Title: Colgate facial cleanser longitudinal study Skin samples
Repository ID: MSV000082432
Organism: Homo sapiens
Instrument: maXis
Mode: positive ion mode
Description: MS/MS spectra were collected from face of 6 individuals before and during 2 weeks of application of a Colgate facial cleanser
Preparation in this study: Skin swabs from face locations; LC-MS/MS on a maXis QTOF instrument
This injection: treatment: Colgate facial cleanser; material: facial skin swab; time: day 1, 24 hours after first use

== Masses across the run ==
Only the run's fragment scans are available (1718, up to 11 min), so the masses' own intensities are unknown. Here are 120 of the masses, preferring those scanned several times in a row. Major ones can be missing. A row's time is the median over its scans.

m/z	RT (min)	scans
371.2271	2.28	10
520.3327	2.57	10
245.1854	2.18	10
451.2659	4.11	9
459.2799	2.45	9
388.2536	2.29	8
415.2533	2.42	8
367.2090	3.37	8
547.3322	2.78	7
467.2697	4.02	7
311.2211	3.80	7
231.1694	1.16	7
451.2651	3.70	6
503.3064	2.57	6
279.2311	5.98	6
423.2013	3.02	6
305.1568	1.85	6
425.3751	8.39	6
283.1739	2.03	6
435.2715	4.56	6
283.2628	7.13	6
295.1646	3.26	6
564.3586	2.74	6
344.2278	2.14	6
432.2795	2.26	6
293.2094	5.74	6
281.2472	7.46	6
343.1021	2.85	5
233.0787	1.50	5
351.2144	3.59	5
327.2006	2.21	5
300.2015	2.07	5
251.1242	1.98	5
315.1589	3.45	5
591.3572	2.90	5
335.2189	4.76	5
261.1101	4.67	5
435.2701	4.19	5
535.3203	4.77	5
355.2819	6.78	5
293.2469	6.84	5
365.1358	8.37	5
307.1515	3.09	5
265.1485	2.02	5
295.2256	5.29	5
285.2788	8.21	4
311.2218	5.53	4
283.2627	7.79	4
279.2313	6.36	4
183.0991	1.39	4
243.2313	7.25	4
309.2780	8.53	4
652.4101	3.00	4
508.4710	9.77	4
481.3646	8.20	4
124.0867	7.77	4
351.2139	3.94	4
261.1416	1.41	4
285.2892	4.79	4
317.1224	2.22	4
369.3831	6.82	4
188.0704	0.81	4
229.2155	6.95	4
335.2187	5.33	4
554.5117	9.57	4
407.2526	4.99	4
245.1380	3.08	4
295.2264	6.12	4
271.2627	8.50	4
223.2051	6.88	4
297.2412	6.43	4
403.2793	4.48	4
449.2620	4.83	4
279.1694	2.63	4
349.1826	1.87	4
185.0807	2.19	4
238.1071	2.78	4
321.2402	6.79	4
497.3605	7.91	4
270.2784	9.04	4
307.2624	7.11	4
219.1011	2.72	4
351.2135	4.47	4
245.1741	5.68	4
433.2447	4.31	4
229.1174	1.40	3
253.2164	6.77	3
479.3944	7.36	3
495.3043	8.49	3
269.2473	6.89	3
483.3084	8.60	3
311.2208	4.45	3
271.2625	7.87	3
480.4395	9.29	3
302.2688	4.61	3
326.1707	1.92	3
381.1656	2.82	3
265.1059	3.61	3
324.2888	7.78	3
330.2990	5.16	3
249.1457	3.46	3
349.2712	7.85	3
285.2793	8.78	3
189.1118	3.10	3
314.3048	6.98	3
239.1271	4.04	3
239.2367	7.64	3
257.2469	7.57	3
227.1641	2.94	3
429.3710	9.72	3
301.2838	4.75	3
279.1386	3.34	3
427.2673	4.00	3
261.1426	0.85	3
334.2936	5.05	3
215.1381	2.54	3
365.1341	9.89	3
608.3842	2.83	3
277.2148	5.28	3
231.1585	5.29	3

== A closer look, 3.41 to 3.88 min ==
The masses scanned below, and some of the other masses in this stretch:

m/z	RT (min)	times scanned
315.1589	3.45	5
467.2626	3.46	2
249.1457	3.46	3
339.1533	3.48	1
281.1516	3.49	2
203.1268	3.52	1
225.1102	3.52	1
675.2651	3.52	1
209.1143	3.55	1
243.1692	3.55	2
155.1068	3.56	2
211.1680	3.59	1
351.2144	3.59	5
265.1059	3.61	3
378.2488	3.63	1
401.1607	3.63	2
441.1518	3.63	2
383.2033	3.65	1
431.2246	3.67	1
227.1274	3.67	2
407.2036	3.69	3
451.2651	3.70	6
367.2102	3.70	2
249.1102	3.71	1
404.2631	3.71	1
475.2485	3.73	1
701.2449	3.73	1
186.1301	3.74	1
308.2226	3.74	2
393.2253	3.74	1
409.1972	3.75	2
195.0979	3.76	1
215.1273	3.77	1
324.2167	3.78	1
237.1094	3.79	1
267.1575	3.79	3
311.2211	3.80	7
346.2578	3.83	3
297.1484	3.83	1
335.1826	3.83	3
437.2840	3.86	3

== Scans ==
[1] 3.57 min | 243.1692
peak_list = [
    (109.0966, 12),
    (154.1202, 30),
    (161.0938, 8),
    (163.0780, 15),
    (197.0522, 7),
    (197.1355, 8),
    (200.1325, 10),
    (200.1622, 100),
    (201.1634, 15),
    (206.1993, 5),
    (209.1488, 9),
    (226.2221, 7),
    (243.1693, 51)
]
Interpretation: Best ion formula, uncertain: C12H23N2O3+. This scan alone may not settle the call. (p = 0.75).
Peak assignments: 243.1693 precursor; 200.1622 C11H22NO2+

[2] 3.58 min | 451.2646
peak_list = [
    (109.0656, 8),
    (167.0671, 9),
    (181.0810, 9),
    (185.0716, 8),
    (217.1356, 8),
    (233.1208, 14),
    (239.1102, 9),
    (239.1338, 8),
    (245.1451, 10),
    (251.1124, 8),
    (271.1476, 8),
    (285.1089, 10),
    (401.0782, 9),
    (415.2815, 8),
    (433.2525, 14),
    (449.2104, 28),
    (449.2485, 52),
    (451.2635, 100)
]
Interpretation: Losses from the precursor: H2O to 433.2525. Low-mass fragments fit 109.0656 C7H9O+. No confident formula. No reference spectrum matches.

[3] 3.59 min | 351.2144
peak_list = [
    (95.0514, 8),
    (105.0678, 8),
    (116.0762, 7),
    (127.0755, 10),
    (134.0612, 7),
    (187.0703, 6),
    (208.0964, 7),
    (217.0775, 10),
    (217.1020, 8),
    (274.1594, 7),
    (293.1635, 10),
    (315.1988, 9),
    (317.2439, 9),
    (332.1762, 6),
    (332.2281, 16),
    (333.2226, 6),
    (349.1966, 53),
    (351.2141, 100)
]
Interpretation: Best ion formula, uncertain: C20H31O5+. This scan alone may not settle the call.

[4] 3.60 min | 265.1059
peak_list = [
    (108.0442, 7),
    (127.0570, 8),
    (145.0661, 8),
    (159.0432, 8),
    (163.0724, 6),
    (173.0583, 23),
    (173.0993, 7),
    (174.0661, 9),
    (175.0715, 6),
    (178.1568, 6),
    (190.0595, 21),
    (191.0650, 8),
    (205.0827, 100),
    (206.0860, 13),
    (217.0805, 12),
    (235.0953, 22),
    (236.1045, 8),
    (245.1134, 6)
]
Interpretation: The ion is C14H17O5+. This scan alone may not settle the call. Much of the strong signal is not assigned to this ion.

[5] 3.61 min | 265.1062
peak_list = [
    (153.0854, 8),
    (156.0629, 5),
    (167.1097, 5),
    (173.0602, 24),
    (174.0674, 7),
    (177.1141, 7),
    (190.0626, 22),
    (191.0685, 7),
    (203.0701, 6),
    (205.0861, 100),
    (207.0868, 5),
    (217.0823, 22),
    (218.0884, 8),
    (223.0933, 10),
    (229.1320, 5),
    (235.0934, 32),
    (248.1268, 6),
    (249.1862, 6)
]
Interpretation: The ion is C14H17O5+. This scan alone may not settle the call. (p = 0.92).
Peak assignments: 205.0861 C12H13O3+; 203.0701 C12H11O3+; 173.0602 C11H9O2+

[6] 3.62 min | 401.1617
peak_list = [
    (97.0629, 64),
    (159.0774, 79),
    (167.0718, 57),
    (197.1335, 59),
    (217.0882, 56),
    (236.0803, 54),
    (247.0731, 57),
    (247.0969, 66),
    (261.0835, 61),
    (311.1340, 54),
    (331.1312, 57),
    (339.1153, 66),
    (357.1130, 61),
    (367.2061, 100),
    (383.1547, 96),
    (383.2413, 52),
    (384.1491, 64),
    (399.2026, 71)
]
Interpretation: The ion is C22H25O7+. This scan alone may not settle the call. Much of the strong signal is not assigned to this ion.

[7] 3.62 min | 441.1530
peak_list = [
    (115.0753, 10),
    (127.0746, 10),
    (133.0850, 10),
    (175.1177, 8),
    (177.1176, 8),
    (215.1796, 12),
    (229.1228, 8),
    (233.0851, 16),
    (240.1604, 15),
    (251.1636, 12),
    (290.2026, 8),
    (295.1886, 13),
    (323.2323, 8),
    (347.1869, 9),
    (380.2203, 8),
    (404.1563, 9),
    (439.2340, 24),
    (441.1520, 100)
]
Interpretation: Best ion formula, uncertain: C22H26NaO8+. This scan alone may not settle the call.

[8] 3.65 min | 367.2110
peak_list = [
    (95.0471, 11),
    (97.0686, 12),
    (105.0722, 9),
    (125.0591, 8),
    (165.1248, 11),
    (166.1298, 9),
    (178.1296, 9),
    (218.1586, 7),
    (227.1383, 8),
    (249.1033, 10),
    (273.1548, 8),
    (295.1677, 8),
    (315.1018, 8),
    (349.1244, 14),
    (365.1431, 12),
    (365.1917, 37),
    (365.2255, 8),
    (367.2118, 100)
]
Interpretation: Best ion formula, uncertain: C20H31O6+.

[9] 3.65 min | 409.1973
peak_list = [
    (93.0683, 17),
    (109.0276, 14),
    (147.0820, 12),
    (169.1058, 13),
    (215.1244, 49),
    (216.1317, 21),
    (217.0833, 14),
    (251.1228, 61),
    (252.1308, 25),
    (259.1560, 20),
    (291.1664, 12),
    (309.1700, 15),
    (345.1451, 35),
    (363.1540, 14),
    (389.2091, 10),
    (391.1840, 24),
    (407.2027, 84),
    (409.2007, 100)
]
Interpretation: Best ion formula, uncertain: C23H30NaO5+. This scan alone may not settle the call.

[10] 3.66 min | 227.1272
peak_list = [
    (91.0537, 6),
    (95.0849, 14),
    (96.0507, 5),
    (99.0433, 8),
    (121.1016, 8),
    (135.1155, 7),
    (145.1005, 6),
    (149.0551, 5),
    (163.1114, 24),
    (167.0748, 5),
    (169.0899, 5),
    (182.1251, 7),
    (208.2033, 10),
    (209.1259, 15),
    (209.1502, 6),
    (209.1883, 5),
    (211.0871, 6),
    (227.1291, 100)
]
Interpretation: Losses from the precursor: CH2O2 + H2O to 163.1114, C5H8O4 to 95.0849. Low-mass fragments fit 121.1016 C9H13+, 95.0849 C7H11+, 91.0537 C7H7+. Commonly read as 91.0537 (benzyl or tropylium), though other structures fit. No confident formula. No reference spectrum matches.

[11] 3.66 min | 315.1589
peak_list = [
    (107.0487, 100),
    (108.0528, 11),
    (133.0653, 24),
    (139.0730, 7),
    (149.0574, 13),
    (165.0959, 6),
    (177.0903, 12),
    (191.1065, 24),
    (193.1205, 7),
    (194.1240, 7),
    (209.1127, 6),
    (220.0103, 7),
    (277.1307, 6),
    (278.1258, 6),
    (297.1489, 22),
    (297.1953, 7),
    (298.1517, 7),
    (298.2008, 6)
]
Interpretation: Likely formula C19H22O4 ([M+H]+, ion C19H23O4+). (p = 0.84).
Peak assignments: 297.1489 C19H21O3+; 193.1205 C12H17O2+; 191.1065 C12H15O2+; 177.0903 C11H13O2+; 133.0653 C9H9O+; 107.0487 C7H7O+

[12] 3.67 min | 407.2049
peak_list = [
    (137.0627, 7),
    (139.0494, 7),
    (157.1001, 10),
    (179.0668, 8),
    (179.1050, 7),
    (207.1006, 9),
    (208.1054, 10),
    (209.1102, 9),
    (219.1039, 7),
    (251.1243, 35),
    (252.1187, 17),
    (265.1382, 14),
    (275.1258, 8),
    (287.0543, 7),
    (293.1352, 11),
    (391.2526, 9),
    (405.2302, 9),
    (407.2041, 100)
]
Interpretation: Best ion formula, uncertain: C22H31O7+. This scan alone may not settle the call.

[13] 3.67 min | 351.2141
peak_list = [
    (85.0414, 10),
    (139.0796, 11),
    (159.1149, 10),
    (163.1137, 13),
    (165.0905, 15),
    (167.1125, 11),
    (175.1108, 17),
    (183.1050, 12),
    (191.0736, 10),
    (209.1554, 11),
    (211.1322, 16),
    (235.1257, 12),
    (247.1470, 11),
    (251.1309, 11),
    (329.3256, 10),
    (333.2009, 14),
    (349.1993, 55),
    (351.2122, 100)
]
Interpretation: Best ion formula, uncertain: C20H31O5+. This scan alone may not settle the call.

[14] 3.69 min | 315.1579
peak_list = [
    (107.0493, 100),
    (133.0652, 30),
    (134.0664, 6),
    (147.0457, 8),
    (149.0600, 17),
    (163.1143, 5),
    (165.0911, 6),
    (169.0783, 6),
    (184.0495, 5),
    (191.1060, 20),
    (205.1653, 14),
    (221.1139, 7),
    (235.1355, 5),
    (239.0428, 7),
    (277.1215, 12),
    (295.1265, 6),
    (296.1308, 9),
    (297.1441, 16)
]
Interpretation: Likely formula C19H22O4 ([M+H]+, ion C19H23O4+). (p = 0.88).
Peak assignments: 191.1060 C12H15O2+; 165.0911 C10H13O2+; 149.0600 C9H9O2+; 133.0652 C9H9O+; 107.0493 C7H7O+

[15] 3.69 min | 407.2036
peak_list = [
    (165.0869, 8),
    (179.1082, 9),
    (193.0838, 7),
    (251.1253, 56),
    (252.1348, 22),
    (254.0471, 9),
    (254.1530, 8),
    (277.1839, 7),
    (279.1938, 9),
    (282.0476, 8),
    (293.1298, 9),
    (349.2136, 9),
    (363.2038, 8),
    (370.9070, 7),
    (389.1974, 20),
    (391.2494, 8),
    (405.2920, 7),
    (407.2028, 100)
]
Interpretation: Best ion formula, uncertain: C22H31O7+. This scan alone may not settle the call. (p = 0.70).
Peak assignments: 407.2028 precursor; 389.1974 C22H29O6+; 279.1938 C17H27O3+; 251.1253 C14H19O4+; 193.0838 C11H13O3+

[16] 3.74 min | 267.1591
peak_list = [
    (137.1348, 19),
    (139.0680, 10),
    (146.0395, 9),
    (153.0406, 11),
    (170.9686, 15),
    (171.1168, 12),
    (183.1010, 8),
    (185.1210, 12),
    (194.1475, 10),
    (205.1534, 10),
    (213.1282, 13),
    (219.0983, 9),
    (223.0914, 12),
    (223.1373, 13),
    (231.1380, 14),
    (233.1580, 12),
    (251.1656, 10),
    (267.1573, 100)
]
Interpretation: The ion is C15H23O4+. This scan alone may not settle the call.

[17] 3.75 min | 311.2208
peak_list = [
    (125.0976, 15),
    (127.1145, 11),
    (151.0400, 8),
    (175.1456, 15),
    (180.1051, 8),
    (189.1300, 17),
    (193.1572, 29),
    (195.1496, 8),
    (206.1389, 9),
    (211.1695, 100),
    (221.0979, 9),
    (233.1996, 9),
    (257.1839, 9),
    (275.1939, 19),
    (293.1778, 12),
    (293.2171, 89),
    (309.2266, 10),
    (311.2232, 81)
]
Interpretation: Best ion formula, uncertain: C18H31O4+.

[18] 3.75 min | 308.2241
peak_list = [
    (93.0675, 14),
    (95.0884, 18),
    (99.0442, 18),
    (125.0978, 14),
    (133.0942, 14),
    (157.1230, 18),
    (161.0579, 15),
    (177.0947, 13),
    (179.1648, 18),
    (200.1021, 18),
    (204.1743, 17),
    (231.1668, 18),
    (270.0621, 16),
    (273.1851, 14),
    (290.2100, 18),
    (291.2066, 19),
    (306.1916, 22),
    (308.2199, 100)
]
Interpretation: The ion is C18H30NO3+. This scan alone may not settle the call.

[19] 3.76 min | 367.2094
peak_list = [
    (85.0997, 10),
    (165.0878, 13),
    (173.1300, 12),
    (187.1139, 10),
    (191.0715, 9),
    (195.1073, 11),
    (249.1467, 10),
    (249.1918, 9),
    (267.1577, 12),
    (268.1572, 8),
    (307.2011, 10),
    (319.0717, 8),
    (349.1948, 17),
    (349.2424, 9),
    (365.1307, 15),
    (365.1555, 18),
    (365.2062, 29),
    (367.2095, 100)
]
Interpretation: Best ion formula, uncertain: C20H31O6+. This scan alone may not settle the call.

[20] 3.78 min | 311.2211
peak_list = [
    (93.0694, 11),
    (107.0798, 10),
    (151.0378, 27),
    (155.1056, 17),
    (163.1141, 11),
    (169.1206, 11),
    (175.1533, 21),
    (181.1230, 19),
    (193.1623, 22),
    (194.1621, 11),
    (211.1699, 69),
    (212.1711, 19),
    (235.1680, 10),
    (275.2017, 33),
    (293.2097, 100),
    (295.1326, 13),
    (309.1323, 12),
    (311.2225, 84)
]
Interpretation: Likely formula C18H30O4 ([M+H]+, ion C18H31O4+). (p = 0.78).
Peak assignments: 311.2225 precursor; 293.2097 C18H29O3+; 275.2017 C18H27O2+; 235.1680 C15H23O2+; 211.1699 C13H23O2+; 181.1230 C11H17O2+; 169.1206 C10H17O2+; 155.1056 C9H15O2+; 151.0378 C8H7O3+; 93.0694 C7H9+

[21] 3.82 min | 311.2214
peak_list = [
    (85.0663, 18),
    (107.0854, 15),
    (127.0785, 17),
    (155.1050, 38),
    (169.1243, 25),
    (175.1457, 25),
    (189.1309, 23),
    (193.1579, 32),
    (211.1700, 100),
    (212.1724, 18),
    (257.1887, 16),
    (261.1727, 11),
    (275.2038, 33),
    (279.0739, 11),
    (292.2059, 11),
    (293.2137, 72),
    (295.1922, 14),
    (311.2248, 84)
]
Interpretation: Losses from the precursor: 3 H2O to 257.1887. Low-mass fragments fit 107.0854 C8H11+. No confident formula. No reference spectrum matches.

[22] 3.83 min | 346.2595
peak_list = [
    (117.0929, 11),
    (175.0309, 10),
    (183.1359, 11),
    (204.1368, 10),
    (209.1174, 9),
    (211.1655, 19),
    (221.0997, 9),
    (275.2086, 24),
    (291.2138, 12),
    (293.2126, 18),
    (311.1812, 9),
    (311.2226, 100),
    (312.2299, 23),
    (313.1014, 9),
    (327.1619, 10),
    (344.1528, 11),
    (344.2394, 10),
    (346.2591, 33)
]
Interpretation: The ion is C18H36NO5+. This scan alone may not settle the call. (p = 0.93).
Peak assignments: 346.2591 precursor; 311.2226 C18H31O4+; 291.2138 C15H31O5+; 183.1359 C11H19O2+

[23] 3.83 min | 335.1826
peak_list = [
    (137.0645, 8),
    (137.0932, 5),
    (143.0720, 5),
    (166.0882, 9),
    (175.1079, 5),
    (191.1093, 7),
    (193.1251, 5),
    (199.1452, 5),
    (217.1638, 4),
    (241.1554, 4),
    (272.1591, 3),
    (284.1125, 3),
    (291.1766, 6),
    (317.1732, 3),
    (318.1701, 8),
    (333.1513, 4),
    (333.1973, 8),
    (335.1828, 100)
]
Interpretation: Best ion formula, uncertain: C17H28NaO5+. This scan alone may not settle the call.

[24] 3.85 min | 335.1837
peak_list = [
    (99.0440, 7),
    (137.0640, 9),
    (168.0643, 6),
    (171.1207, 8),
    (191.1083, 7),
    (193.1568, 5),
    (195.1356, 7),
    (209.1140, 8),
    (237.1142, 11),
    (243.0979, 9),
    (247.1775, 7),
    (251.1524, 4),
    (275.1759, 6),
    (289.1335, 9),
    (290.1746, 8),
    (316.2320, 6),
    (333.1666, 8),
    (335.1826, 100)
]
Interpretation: Best ion formula, uncertain: C17H28NaO5+. This scan alone may not settle the call.

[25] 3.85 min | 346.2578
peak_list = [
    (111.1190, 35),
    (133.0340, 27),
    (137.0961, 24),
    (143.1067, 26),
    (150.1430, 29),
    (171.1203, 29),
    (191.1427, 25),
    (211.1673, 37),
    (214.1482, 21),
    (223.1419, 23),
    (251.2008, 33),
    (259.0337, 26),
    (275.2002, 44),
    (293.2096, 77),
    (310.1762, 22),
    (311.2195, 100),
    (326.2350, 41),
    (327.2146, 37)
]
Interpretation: Best ion formula, uncertain: C18H36NO5+.

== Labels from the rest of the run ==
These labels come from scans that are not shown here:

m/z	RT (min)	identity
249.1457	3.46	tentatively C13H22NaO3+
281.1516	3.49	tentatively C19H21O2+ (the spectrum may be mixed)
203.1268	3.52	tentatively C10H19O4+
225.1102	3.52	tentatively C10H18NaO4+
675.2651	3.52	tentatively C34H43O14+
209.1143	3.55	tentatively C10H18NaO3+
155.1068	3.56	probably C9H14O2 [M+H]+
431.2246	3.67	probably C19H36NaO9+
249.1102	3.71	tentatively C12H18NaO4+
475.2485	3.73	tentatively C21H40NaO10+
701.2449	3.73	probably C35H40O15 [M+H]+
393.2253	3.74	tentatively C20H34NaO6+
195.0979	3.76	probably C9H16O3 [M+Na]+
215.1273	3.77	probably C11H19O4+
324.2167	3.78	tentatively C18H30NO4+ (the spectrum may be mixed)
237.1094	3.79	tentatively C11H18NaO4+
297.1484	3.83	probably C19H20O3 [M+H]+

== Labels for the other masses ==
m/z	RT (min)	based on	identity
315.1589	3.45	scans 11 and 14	probably C19H22O4 [M+H]+
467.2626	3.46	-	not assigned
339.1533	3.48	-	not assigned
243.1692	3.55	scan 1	tentatively C12H23N2O3+
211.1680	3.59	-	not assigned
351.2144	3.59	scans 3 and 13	tentatively C20H31O5+
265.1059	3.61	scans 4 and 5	probably C14H17O5+ (the spectrum may be mixed)
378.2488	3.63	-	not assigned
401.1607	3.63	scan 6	probably C22H25O7+ (the spectrum may be mixed)
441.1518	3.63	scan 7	tentatively C22H26NaO8+
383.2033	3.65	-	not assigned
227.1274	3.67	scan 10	not assigned
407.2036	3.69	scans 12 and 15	tentatively C22H31O7+
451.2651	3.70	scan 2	not assigned
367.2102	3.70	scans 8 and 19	tentatively C20H31O6+
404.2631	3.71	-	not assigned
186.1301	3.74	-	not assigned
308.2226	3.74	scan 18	probably C18H30NO3+
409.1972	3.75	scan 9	tentatively C23H30NaO5+
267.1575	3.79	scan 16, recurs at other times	probably C15H23O4+ (perhaps background, or a peak's tail)
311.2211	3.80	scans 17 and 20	probably C18H30O4 [M+H]+
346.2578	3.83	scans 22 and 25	probably C18H36NO5+
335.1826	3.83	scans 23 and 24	tentatively C17H28NaO5+
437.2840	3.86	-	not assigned